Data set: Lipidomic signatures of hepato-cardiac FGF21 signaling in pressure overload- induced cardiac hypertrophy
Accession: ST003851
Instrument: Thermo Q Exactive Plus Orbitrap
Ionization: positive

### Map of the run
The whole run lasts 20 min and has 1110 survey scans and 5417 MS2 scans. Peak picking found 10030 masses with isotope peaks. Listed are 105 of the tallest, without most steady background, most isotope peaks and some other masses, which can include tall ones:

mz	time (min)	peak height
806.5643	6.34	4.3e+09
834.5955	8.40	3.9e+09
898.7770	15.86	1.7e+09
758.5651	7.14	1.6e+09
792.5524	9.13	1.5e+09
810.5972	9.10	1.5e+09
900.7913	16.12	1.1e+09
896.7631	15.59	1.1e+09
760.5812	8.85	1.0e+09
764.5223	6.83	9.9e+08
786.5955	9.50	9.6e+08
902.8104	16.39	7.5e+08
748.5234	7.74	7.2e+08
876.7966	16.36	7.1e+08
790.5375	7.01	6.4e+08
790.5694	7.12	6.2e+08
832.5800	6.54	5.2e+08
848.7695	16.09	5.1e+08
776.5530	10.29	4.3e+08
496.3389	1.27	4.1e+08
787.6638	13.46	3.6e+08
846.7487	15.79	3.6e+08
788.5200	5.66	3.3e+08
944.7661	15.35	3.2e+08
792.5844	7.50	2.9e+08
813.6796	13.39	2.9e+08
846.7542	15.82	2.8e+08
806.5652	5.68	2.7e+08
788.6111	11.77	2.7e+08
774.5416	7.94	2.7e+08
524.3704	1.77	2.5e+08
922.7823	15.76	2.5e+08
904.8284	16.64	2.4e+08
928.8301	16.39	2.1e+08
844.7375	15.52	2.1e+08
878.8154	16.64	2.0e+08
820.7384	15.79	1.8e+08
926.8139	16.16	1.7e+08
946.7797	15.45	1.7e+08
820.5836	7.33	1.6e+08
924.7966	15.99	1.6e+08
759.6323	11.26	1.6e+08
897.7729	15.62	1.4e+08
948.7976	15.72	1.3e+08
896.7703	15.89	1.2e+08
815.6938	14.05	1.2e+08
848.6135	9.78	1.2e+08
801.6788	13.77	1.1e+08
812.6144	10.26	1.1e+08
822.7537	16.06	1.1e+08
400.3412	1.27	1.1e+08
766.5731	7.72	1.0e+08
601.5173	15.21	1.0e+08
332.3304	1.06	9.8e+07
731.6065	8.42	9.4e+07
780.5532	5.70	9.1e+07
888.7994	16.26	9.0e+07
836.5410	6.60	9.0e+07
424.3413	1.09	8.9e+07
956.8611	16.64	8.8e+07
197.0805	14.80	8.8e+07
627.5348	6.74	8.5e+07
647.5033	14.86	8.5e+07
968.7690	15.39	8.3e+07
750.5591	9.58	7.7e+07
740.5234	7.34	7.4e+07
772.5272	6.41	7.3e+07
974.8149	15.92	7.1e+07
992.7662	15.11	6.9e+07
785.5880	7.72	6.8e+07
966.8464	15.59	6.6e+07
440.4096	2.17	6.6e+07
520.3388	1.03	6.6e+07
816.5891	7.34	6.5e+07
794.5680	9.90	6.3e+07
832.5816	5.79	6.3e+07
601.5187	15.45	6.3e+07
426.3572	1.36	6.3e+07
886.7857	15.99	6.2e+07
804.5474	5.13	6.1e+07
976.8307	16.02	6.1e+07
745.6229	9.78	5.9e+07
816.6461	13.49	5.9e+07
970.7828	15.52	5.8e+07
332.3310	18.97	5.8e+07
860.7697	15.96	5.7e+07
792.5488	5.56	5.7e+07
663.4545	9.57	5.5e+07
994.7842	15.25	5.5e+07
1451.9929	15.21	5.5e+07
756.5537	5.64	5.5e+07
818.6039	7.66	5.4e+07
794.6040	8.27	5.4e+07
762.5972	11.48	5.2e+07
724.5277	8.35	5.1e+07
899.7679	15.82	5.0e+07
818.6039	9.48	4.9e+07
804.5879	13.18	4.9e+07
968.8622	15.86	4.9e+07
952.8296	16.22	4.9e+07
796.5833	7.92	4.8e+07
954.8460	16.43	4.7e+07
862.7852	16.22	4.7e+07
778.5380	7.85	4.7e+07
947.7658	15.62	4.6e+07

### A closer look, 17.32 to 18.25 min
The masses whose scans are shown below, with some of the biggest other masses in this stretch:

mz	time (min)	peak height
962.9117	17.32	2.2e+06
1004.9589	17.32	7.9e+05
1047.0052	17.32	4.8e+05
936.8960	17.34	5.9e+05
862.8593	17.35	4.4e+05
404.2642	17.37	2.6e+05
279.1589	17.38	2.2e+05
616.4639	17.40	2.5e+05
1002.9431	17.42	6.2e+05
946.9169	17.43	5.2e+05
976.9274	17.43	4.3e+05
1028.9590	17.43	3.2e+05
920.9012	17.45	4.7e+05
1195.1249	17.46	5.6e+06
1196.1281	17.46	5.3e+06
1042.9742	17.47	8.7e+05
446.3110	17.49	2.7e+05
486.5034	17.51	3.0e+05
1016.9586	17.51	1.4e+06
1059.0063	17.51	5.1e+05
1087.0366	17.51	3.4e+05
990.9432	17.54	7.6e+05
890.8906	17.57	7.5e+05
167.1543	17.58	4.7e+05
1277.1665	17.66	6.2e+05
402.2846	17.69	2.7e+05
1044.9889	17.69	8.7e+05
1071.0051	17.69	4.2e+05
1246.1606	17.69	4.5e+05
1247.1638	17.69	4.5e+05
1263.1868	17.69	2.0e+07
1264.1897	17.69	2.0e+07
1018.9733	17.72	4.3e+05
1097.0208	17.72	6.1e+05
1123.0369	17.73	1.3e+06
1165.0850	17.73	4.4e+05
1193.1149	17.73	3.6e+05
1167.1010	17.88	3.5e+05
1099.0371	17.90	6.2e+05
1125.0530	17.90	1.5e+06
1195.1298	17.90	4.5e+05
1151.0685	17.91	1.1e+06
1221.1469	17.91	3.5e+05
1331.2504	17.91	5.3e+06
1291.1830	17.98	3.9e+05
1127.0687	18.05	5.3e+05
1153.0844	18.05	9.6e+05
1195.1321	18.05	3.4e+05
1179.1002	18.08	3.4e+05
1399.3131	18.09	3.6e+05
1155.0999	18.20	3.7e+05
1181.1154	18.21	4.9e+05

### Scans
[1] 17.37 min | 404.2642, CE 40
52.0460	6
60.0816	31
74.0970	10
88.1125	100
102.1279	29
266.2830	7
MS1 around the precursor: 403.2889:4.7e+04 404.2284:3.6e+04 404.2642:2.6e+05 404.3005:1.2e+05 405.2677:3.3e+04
Candidate ion formulas, none certain: C20H38NO7+, score 0.76. Under C20H38NO7+: fragment formulas: 88.1125 C5H14N+, 60.0816 C3H10N+.

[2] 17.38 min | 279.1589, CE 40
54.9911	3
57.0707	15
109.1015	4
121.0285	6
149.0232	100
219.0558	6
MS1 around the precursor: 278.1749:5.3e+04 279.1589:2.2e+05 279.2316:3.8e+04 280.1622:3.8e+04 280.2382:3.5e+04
Assigned ions: 149.0232 C8H5O3+, 57.0707 C4H9+. Likely Dibutyl phthalate, CCCCOC(=O)c1ccccc1C(=O)OCCCC or a close isomer (C16H22O4, [M+H]+). Class: Benzene and substituted derivatives.

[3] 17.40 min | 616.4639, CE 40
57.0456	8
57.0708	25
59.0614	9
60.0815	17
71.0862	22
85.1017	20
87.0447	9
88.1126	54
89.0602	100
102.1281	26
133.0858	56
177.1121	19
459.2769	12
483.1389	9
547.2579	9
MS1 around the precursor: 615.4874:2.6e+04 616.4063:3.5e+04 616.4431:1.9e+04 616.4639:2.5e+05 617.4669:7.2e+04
Peaks explained: 133.0858 C6H13O3+, 89.0602 C4H9O2+, 71.0862 C5H11+, 57.0708 C4H9+. Ion formula probably C30H66NO11+.

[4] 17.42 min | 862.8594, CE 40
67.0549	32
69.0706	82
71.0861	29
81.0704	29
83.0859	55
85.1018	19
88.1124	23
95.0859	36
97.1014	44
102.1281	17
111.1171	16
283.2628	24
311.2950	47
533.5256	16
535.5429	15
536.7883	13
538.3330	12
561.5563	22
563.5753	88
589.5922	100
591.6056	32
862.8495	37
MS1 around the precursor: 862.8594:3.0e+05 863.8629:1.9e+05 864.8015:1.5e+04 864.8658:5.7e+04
Small ions: 97.1014 C7H13+, 95.0859 C7H11+, 83.0859 C6H11+, 69.0706 C5H9+, 67.0549 C5H7+.

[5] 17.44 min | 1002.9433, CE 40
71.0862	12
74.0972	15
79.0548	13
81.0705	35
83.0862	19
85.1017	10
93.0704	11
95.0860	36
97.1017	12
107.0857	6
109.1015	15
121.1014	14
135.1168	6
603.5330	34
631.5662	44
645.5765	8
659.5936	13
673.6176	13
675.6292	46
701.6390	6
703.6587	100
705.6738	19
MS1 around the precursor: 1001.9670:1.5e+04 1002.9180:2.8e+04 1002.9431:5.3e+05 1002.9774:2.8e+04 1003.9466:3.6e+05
Assigned product ions: 703.6587 C46H87O4+, 675.6292 C44H83O4+, 631.5662 C41H75O4+, 95.0860 C7H11+. Ion formula C64H124NO6+; adduct and structure open. Class: Glycerolipids.

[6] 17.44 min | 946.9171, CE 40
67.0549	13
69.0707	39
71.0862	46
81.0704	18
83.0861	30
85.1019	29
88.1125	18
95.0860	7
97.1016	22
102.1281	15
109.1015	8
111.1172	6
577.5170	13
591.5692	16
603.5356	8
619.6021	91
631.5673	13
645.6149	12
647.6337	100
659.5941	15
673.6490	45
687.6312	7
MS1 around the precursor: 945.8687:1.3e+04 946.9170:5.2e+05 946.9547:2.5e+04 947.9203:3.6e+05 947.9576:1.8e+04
Fragment formulas: 647.6337 C43H83O3+, 619.6021 C41H79O3+, 71.0862 C5H11+. Ion formula probably C61H120NO5+.

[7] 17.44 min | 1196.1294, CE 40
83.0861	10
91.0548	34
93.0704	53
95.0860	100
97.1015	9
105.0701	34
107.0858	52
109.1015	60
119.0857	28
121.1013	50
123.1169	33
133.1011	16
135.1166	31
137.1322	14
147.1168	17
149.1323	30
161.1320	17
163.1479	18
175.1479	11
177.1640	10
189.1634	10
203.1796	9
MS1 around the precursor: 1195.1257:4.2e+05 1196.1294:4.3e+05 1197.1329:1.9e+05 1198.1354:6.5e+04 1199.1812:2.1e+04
Small ions: 121.1013 C9H13+, 109.1015 C8H13+, 107.0858 C8H11+, 95.0860 C7H11+, 93.0704 C7H9+.

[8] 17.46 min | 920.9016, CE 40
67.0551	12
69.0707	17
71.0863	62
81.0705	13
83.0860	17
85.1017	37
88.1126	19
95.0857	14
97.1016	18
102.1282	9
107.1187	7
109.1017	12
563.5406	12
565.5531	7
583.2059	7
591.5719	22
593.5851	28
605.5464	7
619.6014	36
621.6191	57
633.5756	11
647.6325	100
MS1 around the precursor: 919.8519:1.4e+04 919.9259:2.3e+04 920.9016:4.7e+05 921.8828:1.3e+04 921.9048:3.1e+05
Fragment formulas: 647.6325 C43H83O3+, 621.6191 C41H81O3+, 71.0863 C5H11+. Ion formula probably C59H118NO5+.

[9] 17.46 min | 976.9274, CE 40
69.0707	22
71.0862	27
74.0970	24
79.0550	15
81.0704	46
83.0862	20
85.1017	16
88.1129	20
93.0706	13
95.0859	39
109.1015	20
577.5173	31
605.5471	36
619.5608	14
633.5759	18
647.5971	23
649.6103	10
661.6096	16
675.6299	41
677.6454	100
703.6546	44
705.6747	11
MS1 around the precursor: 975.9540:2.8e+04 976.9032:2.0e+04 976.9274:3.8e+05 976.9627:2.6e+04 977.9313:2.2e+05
Peaks explained: 677.6454 C44H85O4+, 675.6299 C44H83O4+, 577.5173 C37H69O4+, 95.0859 C7H11+, 81.0704 C6H9+, 71.0862 C5H11+. Ion formula C62H122NO6+; adduct and structure open.

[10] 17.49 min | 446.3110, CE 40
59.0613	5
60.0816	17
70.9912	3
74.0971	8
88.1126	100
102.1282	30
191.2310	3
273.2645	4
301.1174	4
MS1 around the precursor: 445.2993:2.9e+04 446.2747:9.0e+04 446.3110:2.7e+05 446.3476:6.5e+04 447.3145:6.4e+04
Small ions: 102.1282 C6H16N+, 88.1126 C5H14N+, 74.0971 C4H12N+, 60.0816 C3H10N+, 59.0613 C2H7N2+.

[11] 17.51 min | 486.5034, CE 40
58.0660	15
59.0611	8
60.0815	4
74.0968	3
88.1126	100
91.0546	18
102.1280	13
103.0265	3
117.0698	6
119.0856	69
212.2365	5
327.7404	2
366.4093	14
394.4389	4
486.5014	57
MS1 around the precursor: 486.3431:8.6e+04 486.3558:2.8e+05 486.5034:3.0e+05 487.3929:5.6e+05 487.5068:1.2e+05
Candidate ion formulas, none certain: C34H64N+, score 0.85. Under C34H64N+: peaks explained: 119.0856 C9H11+, 91.0546 C7H7+, 88.1126 C5H14N+, 58.0660 C3H8N+. The spectrum may be mixed.

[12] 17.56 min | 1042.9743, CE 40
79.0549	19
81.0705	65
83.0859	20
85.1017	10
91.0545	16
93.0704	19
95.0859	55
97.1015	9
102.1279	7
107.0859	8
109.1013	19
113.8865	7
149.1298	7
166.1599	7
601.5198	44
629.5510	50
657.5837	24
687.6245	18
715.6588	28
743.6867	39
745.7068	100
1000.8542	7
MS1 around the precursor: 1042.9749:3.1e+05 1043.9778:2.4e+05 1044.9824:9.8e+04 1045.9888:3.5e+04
Peaks explained: 745.7068 C49H93O4+, 95.0859 C7H11+, 81.0705 C6H9+. Ion formula probably C67H128NO6+.

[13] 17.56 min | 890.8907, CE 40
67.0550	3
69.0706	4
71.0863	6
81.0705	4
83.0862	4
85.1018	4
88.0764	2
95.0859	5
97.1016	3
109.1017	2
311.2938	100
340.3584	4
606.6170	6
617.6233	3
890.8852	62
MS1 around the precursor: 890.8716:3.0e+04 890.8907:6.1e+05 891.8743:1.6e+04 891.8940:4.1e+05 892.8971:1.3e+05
Small ions: 95.0859 C7H11+, 71.0863 C5H11+.

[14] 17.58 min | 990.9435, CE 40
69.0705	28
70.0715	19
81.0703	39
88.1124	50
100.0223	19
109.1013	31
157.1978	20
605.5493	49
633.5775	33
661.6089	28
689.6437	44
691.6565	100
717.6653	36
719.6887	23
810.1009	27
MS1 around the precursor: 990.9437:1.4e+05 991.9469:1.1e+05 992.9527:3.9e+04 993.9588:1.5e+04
Fragments: 689.6437 C45H85O4+, 605.5493 C39H73O4+, 109.1013 C8H13+, 81.0703 C6H9+, 69.0705 C5H9+. Ion formula C63H124NO6+; adduct and structure open. Class: Glycerolipids.

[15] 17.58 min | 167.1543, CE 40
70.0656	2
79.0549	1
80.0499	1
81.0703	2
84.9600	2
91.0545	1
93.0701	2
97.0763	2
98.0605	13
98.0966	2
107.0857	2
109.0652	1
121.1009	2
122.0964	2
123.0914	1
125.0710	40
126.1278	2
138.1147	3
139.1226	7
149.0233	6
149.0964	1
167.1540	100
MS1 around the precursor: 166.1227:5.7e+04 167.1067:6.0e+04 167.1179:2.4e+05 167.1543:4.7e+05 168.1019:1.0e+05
Neutral losses: C2H4 to 139.1226. Fragment formulas: 139.1226 C8H15N2+, 121.1009 C9H13+, 97.0763 C5H9N2+. Ion formula probably C10H19N2+.

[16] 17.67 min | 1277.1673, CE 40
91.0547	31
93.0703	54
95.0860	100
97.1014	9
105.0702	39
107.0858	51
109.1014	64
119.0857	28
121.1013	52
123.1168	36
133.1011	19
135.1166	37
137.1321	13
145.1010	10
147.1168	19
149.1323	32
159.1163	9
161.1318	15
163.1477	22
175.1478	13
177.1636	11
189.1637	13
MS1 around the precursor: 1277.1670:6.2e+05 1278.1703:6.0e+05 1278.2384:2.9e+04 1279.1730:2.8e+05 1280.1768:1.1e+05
Small ions: 121.1013 C9H13+, 109.1014 C8H13+, 107.0858 C8H11+, 95.0860 C7H11+, 93.0703 C7H9+.

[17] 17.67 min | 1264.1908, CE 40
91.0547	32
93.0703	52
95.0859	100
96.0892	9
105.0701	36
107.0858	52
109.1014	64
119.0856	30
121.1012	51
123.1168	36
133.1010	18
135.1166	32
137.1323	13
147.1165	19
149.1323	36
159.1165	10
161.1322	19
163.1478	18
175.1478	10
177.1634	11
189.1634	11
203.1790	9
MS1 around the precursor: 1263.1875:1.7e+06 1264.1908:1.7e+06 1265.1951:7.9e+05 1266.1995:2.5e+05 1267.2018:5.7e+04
Small ions: 121.1012 C9H13+, 109.1014 C8H13+, 107.0858 C8H11+, 95.0859 C7H11+, 93.0703 C7H9+.

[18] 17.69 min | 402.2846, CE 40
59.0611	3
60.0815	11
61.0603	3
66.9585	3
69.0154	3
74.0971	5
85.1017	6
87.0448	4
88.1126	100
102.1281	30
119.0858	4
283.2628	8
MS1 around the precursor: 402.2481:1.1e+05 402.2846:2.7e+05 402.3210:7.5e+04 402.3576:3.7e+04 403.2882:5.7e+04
Ion formula probably C21H40NO6+. The spectrum may be mixed.

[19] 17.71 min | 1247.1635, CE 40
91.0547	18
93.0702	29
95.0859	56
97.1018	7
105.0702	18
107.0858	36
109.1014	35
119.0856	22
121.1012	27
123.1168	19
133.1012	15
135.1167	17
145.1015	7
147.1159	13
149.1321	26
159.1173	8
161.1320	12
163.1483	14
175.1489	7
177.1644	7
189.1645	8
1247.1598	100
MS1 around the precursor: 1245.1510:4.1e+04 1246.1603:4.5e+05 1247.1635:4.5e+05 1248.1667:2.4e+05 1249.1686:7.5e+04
C90H149O+; most likely C90H148O as [M+H]+. No structure assigned. The selected precursor is its M+1 isotope peak.

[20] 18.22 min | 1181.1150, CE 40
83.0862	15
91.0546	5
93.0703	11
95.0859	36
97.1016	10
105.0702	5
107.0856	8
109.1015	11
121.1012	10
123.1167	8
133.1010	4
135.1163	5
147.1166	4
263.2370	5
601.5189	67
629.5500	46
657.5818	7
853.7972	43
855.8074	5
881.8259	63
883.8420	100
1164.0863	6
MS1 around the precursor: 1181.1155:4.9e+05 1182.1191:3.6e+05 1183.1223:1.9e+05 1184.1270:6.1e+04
Fragments: 109.1015 C8H13+, 95.0859 C7H11+, 93.0703 C7H9+, 83.0862 C6H11+. Ion formula C77H146NO6+; adduct and structure open.

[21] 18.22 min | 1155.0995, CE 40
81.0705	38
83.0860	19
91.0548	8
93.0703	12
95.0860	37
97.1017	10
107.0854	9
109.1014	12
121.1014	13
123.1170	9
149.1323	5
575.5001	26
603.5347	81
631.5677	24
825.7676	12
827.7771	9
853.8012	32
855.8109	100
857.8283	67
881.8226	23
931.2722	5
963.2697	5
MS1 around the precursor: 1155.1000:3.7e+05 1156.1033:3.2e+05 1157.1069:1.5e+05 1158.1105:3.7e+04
Fragments: 853.8012 C57H105O4+, 95.0860 C7H11+, 83.0860 C6H11+, 81.0705 C6H9+. Ion formula C75H144NO6+; adduct and structure open. Class: Glycerolipids.

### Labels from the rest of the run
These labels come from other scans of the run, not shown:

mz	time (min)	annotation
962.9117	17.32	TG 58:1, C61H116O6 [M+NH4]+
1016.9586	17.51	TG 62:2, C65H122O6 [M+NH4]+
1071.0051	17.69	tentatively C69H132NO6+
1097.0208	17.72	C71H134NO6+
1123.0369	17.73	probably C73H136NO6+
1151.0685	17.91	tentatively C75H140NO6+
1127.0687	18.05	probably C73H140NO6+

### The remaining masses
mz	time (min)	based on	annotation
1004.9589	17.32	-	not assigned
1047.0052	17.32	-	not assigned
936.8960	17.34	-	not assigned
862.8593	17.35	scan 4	not assigned
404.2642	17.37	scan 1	not assigned
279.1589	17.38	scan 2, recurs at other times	likely Dibutyl phthalate or an isomer, C16H22O4 [M+H]+, usually a lab contaminant (perhaps background, or a peak's tail)
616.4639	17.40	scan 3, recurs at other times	tentatively C30H66NO11+ (perhaps background, or a peak's tail)
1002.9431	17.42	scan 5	C64H124NO6+
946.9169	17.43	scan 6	tentatively C61H120NO5+
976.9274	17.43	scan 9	C62H122NO6+
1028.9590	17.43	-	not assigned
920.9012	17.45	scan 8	tentatively C59H118NO5+
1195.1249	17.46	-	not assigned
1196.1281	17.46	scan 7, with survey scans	probably an isotope peak of 1195.1249
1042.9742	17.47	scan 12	tentatively C67H128NO6+
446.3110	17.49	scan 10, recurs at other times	not assigned (perhaps background, or a peak's tail)
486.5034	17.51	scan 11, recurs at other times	not assigned (perhaps background, or a peak's tail)
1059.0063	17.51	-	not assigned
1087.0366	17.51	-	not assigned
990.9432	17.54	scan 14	C63H124NO6+
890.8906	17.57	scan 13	not assigned
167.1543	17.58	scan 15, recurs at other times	tentatively C10H19N2+ (perhaps background, or a peak's tail)
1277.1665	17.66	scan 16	not assigned
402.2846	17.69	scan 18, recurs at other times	tentatively C21H40NO6+ (the spectrum may be mixed) (perhaps background, or a peak's tail)
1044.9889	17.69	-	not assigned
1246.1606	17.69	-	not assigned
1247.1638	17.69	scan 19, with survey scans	probably an isotope peak of 1246.1606
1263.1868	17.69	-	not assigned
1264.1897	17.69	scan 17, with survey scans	probably an isotope peak of 1263.1868
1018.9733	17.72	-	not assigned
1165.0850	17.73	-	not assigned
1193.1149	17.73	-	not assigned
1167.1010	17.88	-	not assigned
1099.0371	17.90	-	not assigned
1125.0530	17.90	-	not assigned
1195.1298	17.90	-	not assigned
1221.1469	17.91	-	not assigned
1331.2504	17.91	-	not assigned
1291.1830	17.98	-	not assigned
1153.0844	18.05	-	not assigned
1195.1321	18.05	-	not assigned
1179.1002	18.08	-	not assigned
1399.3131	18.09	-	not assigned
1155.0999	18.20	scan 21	C75H144NO6+
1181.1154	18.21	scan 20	C77H146NO6+